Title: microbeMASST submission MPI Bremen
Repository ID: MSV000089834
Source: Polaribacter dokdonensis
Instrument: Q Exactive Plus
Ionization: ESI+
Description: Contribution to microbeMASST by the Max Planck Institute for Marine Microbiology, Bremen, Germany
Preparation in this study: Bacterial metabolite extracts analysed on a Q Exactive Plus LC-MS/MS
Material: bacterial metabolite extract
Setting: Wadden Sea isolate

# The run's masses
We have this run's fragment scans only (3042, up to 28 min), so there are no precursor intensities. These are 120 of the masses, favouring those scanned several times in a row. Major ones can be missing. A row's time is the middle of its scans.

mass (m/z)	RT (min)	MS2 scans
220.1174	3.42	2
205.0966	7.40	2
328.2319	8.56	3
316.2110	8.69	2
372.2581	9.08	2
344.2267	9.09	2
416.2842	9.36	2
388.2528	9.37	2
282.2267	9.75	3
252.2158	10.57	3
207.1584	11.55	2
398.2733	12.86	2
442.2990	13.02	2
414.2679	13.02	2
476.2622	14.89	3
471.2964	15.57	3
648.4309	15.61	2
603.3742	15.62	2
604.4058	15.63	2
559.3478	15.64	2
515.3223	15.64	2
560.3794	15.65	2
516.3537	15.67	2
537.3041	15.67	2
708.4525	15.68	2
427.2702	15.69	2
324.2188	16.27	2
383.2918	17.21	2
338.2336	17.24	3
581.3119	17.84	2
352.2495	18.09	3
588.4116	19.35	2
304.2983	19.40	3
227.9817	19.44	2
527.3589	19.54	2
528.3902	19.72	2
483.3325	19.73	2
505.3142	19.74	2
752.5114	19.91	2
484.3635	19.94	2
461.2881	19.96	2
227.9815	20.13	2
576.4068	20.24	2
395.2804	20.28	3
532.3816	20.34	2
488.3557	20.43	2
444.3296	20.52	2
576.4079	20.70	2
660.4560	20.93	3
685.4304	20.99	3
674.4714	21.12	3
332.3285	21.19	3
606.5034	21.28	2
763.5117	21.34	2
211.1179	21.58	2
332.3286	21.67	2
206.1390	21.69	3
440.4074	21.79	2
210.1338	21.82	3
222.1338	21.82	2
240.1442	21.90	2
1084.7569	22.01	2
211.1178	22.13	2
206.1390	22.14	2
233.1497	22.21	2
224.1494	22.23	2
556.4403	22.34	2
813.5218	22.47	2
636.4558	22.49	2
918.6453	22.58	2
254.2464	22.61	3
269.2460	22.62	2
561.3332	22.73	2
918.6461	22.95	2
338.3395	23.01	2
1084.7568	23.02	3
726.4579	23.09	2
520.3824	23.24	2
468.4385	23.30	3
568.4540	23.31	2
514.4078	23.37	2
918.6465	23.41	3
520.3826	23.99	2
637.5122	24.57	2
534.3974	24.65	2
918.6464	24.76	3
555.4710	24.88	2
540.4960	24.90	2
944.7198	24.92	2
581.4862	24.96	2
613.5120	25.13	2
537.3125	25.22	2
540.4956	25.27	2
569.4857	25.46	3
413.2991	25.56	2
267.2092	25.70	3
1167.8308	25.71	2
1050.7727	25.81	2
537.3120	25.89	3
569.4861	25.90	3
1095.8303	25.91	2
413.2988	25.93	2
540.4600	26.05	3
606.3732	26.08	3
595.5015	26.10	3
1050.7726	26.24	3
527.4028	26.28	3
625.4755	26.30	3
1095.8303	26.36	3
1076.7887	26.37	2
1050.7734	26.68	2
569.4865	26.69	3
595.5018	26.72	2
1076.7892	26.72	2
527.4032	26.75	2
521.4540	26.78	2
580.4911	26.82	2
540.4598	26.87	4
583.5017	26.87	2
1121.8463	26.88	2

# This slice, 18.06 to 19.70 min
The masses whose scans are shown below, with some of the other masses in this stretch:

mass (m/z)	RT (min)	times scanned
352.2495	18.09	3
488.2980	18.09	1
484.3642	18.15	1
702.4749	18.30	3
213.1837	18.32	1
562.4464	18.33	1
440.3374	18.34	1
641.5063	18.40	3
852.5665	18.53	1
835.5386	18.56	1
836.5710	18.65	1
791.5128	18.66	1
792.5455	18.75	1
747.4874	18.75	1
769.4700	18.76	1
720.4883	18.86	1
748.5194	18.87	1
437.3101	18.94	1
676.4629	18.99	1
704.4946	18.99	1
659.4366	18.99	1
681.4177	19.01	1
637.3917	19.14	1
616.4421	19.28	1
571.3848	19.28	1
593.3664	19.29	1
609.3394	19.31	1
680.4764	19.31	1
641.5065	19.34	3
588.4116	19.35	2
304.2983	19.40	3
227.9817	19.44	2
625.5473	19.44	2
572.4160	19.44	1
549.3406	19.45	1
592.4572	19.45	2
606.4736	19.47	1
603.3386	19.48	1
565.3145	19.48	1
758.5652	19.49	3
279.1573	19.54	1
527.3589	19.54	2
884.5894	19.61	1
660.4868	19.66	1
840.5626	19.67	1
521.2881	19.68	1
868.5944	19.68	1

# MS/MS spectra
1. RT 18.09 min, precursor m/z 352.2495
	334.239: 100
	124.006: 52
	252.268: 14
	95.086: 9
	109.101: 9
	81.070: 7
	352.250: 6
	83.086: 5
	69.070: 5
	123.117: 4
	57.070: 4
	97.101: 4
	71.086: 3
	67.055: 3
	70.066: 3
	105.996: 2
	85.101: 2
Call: Composition C17H38NO4S+; not identified further. Confidence 1.00. Class: Organic sulfonic acids and derivatives.
Peak formulas, by exact mass: 352.250 = C17H38NO4S+ (precursor); 334.239 = C17H36NO3S+ (loss of H2O); 252.268 = C17H34N+; 124.006 = C2H6NO3S+; 123.117 = C9H15+; 109.101 = C8H13+; 95.086 = C7H11+; 83.086 = C6H11+; 81.070 = C6H9+; 69.070 = C5H9+; 57.070 = C4H9+

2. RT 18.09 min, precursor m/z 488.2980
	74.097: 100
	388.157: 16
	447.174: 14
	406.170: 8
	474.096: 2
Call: Tentative formulas, best first: C28H42NO6+ 0.15. Fragments with one fitting formula: 74.097 C4H12N+.

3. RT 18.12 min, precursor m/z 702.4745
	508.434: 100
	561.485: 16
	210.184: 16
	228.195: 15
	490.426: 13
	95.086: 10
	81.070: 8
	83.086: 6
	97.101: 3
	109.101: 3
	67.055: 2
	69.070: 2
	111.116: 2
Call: Tentative composition C37H68NO11+. Confidence 0.61.
Peak formulas, by exact mass: 508.434 = C31H58NO4+; 490.426 = C31H56NO3+; 228.195 = C13H26NO2+; 210.184 = C13H24NO+; 95.086 = C7H11+; 83.086 = C6H11+; 81.070 = C6H9+

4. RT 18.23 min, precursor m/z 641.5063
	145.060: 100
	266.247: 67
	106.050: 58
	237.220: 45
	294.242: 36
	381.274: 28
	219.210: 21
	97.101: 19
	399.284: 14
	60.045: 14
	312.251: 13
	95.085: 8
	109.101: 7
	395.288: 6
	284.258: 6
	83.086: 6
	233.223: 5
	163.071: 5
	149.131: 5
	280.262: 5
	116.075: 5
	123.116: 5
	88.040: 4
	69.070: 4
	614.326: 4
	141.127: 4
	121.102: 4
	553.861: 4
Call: C36H69N2O7+; most likely C36H68N2O7 as [M+H]+. No structure assigned. Confidence 0.99. Class: Carboxylic acids and derivatives.
Peak formulas, by exact mass: 399.284 = C21H39N2O5+; 381.274 = C21H37N2O4+; 294.242 = C18H32NO2+; 284.258 = C17H34NO2+; 280.262 = C18H34NO+; 266.247 = C17H32NO+; 237.220 = C16H29O+; 233.223 = C12H29N2O2+; 219.210 = C16H27+; 163.071 = C5H11N2O4+; 145.060 = C5H9N2O3+; 141.127 = C9H17O+; 123.116 = C9H15+; 109.101 = C8H13+; 106.050 = C3H8NO3+; 97.101 = C7H13+; 95.085 = C7H11+; 88.040 = C3H6NO2+; 83.086 = C6H11+; 69.070 = C5H9+; 60.045 = C2H6NO+
Candidates for C36H68N2O7 [M+H]+, with the chance of each: CC(C)CCCCCCCCCCCC(=O)OC(CCCCCCCCCCC(C)C)CC(=O)NCC(=O)NC(CO)C(=O)O: 10%; Topostin D (D640), CCCCCCCCCCCCCC(CC(=O)NCC(=O)NC(CO)C(=O)O)OC(=O)CCCCCCCCCCCC(C)C: 8%; something else: 82%

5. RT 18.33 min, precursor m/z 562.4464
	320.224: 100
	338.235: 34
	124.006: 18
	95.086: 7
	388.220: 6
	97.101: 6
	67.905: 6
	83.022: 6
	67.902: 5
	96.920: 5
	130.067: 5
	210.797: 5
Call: C31H64NO5S+; most likely C31H63NO5S as [M+H]+. No structure assigned. Confidence 0.93. Class: Fatty Acyls.
Peak formulas, by exact mass: 338.235 = C16H36NO4S+; 320.224 = C16H34NO3S+; 124.006 = C2H6NO3S+; 97.101 = C7H13+; 95.086 = C7H11+

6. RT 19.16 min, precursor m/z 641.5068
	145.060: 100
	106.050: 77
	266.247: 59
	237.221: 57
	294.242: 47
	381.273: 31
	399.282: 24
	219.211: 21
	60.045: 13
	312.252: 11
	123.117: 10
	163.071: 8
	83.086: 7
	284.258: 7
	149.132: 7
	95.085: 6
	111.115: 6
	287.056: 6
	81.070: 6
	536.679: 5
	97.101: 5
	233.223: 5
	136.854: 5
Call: C36H69N2O7+; most likely C36H68N2O7 as [M+H]+. No structure assigned. Confidence 0.99. Class: Carboxylic acids and derivatives.
Peak formulas, by exact mass: 294.242 = C18H32NO2+; 284.258 = C17H34NO2+; 266.247 = C17H32NO+; 237.221 = C16H29O+; 219.211 = C16H27+; 163.071 = C5H11N2O4+; 149.132 = C11H17+; 145.060 = C5H9N2O3+; 123.117 = C9H15+; 106.050 = C3H8NO3+; 97.101 = C7H13+; 95.085 = C7H11+; 83.086 = C6H11+; 81.070 = C6H9+; 60.045 = C2H6NO+
Candidates for C36H68N2O7 [M+H]+, with the chance of each: CC(C)CCCCCCCCCCCC(=O)OC(CCCCCCCCCCC(C)C)CC(=O)NCC(=O)NC(CO)C(=O)O: 10%; Topostin D (D640), CCCCCCCCCCCCCC(CC(=O)NCC(=O)NC(CO)C(=O)O)OC(=O)CCCCCCCCCCCC(C)C: 8%; something else: 82%

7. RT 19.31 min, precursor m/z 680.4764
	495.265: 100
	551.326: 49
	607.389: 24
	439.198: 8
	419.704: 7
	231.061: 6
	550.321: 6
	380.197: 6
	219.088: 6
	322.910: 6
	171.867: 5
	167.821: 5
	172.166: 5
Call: Composition C42H67NO4P+; not identified further. This ion alone may not settle the call. Confidence 0.94.
Peak formulas, by exact mass: 607.389 = C38H56O4P+ (loss of C4H11N); 551.326 = C34H48O4P+; 495.265 = C30H40O4P+; 380.197 = C20H31NO4P+

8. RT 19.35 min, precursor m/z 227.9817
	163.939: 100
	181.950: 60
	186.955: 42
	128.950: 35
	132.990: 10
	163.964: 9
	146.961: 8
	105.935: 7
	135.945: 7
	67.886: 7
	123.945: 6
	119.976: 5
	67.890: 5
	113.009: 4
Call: Likely inorganic or metal-containing ion. Confidence 0.80.

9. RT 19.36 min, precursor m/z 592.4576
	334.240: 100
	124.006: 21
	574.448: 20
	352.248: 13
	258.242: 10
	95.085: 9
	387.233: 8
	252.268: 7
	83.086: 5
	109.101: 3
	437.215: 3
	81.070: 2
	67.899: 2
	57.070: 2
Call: Tentatively CC(C)CCCCCCCCCCCC(O)C(CS(=O)(=O)O)NC(=O)C(O)CCCCCCCCCCC(C)C or a related isomer (C32H65NO6S, [M+H]+). Confidence 0.51.
Peak formulas, by exact mass: 574.448 = C32H64NO5S+ (loss of H2O); 334.240 = C17H36NO3S+; 258.242 = C15H32NO2+; 252.268 = C17H34N+; 124.006 = C2H6NO3S+; 95.085 = C7H11+; 83.086 = C6H11+
Candidates for C32H65NO6S [M+H]+, with the chance of each: CC(C)CCCCCCCCCCCC(O)C(CS(=O)(=O)O)NC(=O)C(O)CCCCCCCCCCC(C)C: 35%; CCCCCCCCCCCCCCC(O)C(CS(=O)(=O)O)NC(=O)C(O)CCCCCCCCCCCCC: 12%; something else: 53%

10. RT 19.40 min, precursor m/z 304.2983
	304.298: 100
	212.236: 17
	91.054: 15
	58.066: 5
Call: Likely Benzododecinium, CCCCCCCCCCCC[N+](C)(C)Cc1ccccc1 or a close isomer (C21H38N, [M]+). Confidence 0.84. Class: Benzene and substituted derivatives.
Peak formulas, by exact mass: 304.298 = C21H38N+ (precursor); 212.236 = C14H30N+ (loss of C7H8); 91.054 = C7H7+; 58.066 = C3H8N+

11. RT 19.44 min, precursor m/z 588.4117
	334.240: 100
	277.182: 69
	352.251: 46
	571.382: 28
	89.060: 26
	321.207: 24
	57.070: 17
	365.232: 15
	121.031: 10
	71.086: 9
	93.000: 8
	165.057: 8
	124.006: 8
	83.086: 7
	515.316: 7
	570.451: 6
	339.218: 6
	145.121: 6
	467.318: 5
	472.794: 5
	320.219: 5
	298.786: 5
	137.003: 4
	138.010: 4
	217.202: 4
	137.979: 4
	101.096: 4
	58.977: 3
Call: Tentative composition C28H62NO9S+. This scan alone may not settle the call.

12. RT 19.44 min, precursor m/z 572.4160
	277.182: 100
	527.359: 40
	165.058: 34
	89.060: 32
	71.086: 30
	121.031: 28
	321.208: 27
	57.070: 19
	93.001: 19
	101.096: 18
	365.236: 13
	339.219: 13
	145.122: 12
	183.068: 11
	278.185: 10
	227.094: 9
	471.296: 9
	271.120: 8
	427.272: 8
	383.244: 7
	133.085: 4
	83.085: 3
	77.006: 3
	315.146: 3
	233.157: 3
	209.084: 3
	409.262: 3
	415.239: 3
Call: Fragments with one fitting formula: 145.122 C8H17O2+, 101.096 C6H13O+, 89.060 C4H9O2+, 71.086 C5H11+, 57.070 C4H9+. Commonly read as 89.060 (polyethylene glycol unit), though other structures fit.

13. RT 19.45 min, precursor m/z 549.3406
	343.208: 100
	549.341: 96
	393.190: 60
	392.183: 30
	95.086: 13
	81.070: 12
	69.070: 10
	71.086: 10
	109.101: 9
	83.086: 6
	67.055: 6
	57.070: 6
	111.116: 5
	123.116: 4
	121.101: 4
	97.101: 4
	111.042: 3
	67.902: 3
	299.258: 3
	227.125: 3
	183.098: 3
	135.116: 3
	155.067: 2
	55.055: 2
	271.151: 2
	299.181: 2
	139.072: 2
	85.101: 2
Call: Tentative composition C26H54NaO8S+. This ion alone may not settle the call. Confidence 0.80.
Peak formulas, by exact mass: 549.341 = C26H54NaO8S+ (precursor); 393.190 = C16H34NaO7S+; 343.208 = C16H32NaO6+; 111.116 = C8H15+; 109.101 = C8H13+; 95.086 = C7H11+; 83.086 = C6H11+; 81.070 = C6H9+; 71.086 = C5H11+; 69.070 = C5H9+; 67.055 = C5H7+; 57.070 = C4H9+

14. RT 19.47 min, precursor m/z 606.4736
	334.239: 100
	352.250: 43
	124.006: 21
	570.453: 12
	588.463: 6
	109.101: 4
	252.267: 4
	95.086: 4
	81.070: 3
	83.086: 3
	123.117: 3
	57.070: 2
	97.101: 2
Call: C33H68NO6S+; most likely C33H67NO6S as [M+H]+. No structure assigned. Confidence 0.86.
Peak formulas, by exact mass: 588.463 = C33H66NO5S+ (loss of H2O); 570.453 = C33H64NO4S+ (loss of 2 H2O); 352.250 = C17H38NO4S+; 334.239 = C17H36NO3S+; 124.006 = C2H6NO3S+; 109.101 = C8H13+
Candidates for C33H67NO6S [M+H]+, with the chance of each: CC(C)CCCCCCCCCCCC(O)C(=O)NC(CS(=O)(=O)O)C(O)CCCCCCCCCCCC(C)C (in silico): 7%; CCCCCCCCCCCCCCC(O)C(=O)NC(CS(=O)(=O)O)C(O)CCCCCCCCCCCCCC: 4%; something else: 89%

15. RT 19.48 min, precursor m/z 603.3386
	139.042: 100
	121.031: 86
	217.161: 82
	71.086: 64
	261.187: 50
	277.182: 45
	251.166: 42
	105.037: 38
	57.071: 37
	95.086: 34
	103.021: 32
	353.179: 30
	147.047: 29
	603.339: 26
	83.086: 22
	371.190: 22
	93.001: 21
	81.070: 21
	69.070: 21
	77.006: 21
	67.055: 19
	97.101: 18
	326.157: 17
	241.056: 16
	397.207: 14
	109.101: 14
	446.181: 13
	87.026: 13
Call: Fragments with one fitting formula: 109.101 C8H13+, 97.101 C7H13+, 95.086 C7H11+, 83.086 C6H11+, 81.070 C6H9+, 71.086 C5H11+, 69.070 C5H9+, 67.055 C5H7+.

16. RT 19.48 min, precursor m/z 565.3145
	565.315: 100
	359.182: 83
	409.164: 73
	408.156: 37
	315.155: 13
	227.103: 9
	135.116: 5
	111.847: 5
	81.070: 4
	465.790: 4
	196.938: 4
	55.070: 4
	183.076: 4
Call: Tentative composition C26H54KO8S+. This ion alone may not settle the call. Confidence 0.52.
Peak formulas, by exact mass: 565.315 = C26H54KO8S+ (precursor); 409.164 = C16H34KO7S+; 359.182 = C16H32KO6+; 227.103 = C10H20KO3+; 135.116 = C10H15+; 81.070 = C6H9+

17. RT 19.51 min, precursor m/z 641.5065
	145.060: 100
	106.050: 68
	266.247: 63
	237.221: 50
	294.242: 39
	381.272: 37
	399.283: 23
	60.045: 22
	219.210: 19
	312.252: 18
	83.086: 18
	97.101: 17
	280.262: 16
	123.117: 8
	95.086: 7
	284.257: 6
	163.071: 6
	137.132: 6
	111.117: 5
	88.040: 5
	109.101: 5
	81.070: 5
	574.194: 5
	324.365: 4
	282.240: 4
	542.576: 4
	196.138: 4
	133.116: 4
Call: C36H69N2O7+; most likely C36H68N2O7 as [M+H]+. No structure assigned. Confidence 0.99. Class: Carboxylic acids and derivatives.
Peak formulas, by exact mass: 399.283 = C21H39N2O5+; 312.252 = C18H34NO3+; 294.242 = C18H32NO2+; 284.257 = C17H34NO2+; 280.262 = C18H34NO+; 266.247 = C17H32NO+; 237.221 = C16H29O+; 219.210 = C16H27+; 163.071 = C5H11N2O4+; 145.060 = C5H9N2O3+; 137.132 = C10H17+; 123.117 = C9H15+; 111.117 = C8H15+; 109.101 = C8H13+; 106.050 = C3H8NO3+; 97.101 = C7H13+; 95.086 = C7H11+; 88.040 = C3H6NO2+; 83.086 = C6H11+; 81.070 = C6H9+; 60.045 = C2H6NO+
Candidates for C36H68N2O7 [M+H]+, with the chance of each: CC(C)CCCCCCCCCCCC(=O)OC(CCCCCCCCCCC(C)C)CC(=O)NCC(=O)NC(CO)C(=O)O: 10%; Topostin D (D640), CCCCCCCCCCCCCC(CC(=O)NCC(=O)NC(CO)C(=O)O)OC(=O)CCCCCCCCCCCC(C)C: 8%; something else: 82%

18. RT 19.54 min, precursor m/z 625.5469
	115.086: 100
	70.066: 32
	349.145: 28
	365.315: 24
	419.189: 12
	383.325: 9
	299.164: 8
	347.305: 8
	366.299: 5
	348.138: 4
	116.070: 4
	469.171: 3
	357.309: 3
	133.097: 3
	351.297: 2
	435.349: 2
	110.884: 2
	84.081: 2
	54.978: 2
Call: C37H73N2O5+; most likely C37H72N2O5 as [M+H]+. No structure assigned. Confidence 0.97. Class: Carboxylic acids and derivatives.
Peak formulas, by exact mass: 383.325 = C22H43N2O3+; 366.299 = C22H40NO3+; 365.315 = C22H41N2O2+; 116.070 = C5H10NO2+; 115.086 = C5H11N2O+; 70.066 = C4H8N+
Candidates for C37H72N2O5 [M+H]+, with the chance of each: Ornithine-containing lipid, CC(C)CCCCCCCCCCCC(=O)OC(CCCCCCCCCCCC(C)C)CC(=O)NC(CCCN)C(=O)O: 19%; CCCCCCCCCCCCCCC(CC(=O)NC(CCCN)C(=O)O)OC(=O)CCCCCCCCCCCC(C)C (in silico): 5%; something else: 76%

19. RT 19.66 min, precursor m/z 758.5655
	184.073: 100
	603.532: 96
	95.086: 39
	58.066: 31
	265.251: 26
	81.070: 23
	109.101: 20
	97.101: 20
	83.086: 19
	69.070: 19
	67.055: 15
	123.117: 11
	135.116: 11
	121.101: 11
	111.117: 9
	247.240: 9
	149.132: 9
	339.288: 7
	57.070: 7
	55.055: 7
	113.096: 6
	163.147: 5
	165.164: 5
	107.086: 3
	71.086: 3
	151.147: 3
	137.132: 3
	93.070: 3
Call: Level 3: PC 34:2 | C42H80NO8P | [M+H]+.
Peak formulas, by exact mass: 603.532 = C39H71O4+; 339.288 = C21H39O3+; 184.073 = C5H15NO4P+; 165.164 = C12H21+; 163.147 = C12H19+; 149.132 = C11H17+; 135.116 = C10H15+; 123.117 = C9H15+; 121.101 = C9H13+; 113.096 = C7H13O+; 111.117 = C8H15+; 109.101 = C8H13+; 97.101 = C7H13+; 95.086 = C7H11+; 83.086 = C6H11+; 81.070 = C6H9+; 69.070 = C5H9+; 67.055 = C5H7+; 58.066 = C3H8N+; 57.070 = C4H9+; 55.055 = C4H7+

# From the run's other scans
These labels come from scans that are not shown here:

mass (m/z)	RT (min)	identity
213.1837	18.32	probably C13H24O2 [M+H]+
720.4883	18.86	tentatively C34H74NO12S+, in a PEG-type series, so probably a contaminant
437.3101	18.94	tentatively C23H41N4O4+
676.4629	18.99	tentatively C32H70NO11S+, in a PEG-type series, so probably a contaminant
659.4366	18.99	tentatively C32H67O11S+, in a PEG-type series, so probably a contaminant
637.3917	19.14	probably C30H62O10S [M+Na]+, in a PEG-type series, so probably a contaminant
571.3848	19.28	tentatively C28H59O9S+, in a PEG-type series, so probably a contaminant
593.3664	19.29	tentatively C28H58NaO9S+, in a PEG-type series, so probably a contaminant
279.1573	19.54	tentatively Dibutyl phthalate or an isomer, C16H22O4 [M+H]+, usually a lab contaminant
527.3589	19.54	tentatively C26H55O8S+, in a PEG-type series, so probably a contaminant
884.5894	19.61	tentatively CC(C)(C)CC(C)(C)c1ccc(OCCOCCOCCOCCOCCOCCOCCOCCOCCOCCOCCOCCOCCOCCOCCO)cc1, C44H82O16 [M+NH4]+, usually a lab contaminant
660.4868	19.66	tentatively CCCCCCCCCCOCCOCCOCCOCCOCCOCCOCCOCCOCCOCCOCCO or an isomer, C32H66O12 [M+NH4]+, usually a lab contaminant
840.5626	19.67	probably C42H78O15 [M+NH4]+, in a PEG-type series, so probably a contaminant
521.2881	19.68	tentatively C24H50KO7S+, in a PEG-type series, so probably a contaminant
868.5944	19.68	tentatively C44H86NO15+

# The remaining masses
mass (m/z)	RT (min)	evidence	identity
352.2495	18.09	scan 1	C17H38NO4S+
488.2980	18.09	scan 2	unknown
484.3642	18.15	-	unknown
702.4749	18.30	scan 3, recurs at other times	tentatively C37H68NO11+ (perhaps background, or a peak's tail)
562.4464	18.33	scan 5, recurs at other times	probably C31H63NO5S [M+H]+ (perhaps background, or a peak's tail)
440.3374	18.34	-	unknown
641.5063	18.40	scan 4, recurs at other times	probably C36H68N2O7 [M+H]+ (perhaps background, or a peak's tail)
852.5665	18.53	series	likely an ethoxylated polymer, in a series 44.026 Da apart in neutral mass
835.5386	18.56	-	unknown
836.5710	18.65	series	likely an ethoxylated polymer, in a series 44.026 Da apart in neutral mass
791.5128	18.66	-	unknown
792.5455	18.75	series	likely an ethoxylated polymer, in a series 44.026 Da apart in neutral mass
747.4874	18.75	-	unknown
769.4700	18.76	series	likely an ethoxylated polymer, in a series 44.026 Da apart in neutral mass
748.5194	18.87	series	likely an ethoxylated polymer, in a series 44.026 Da apart in neutral mass
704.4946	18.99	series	likely an ethoxylated polymer, in a series 44.026 Da apart in neutral mass
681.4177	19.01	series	likely an ethoxylated polymer, in a series 44.026 Da apart in neutral mass
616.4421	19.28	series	likely an ethoxylated polymer, in a series 44.026 Da apart in neutral mass
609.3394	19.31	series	likely an ethoxylated polymer, in a series 44.026 Da apart in neutral mass
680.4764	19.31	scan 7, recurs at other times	probably C42H67NO4P+ (perhaps background, or a peak's tail)
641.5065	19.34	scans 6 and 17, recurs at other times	probably C36H68N2O7 [M+H]+ (perhaps background, or a peak's tail)
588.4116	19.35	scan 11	tentatively C28H62NO9S+, in a PEG-type series, so probably a contaminant
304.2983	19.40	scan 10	likely Benzododecinium or an isomer, C21H38N [M]+, usually a lab contaminant
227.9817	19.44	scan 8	probably an inorganic or metal-containing ion
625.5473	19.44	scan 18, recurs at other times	probably C37H72N2O5 [M+H]+ (perhaps background, or a peak's tail)
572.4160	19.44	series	likely an ethoxylated polymer, in a series 44.026 Da apart in neutral mass
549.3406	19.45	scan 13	tentatively C26H54NaO8S+, in a PEG-type series, so probably a contaminant
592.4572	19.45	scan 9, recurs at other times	tentatively CC(C)CCCCCCCCCCCC(O)C(CS(=O)(=O)O)NC(=O)C(O)CCCCCCCCCCC(C)C or an isomer, C32H65NO6S [M+H]+ (perhaps background, or a peak's tail)
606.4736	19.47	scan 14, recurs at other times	probably C33H67NO6S [M+H]+ (perhaps background, or a peak's tail)
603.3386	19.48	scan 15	unknown
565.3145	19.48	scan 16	tentatively C26H54KO8S+, in a PEG-type series, so probably a contaminant
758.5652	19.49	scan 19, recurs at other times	PC 34:2, C42H80NO8P [M+H]+ (perhaps background, or a peak's tail)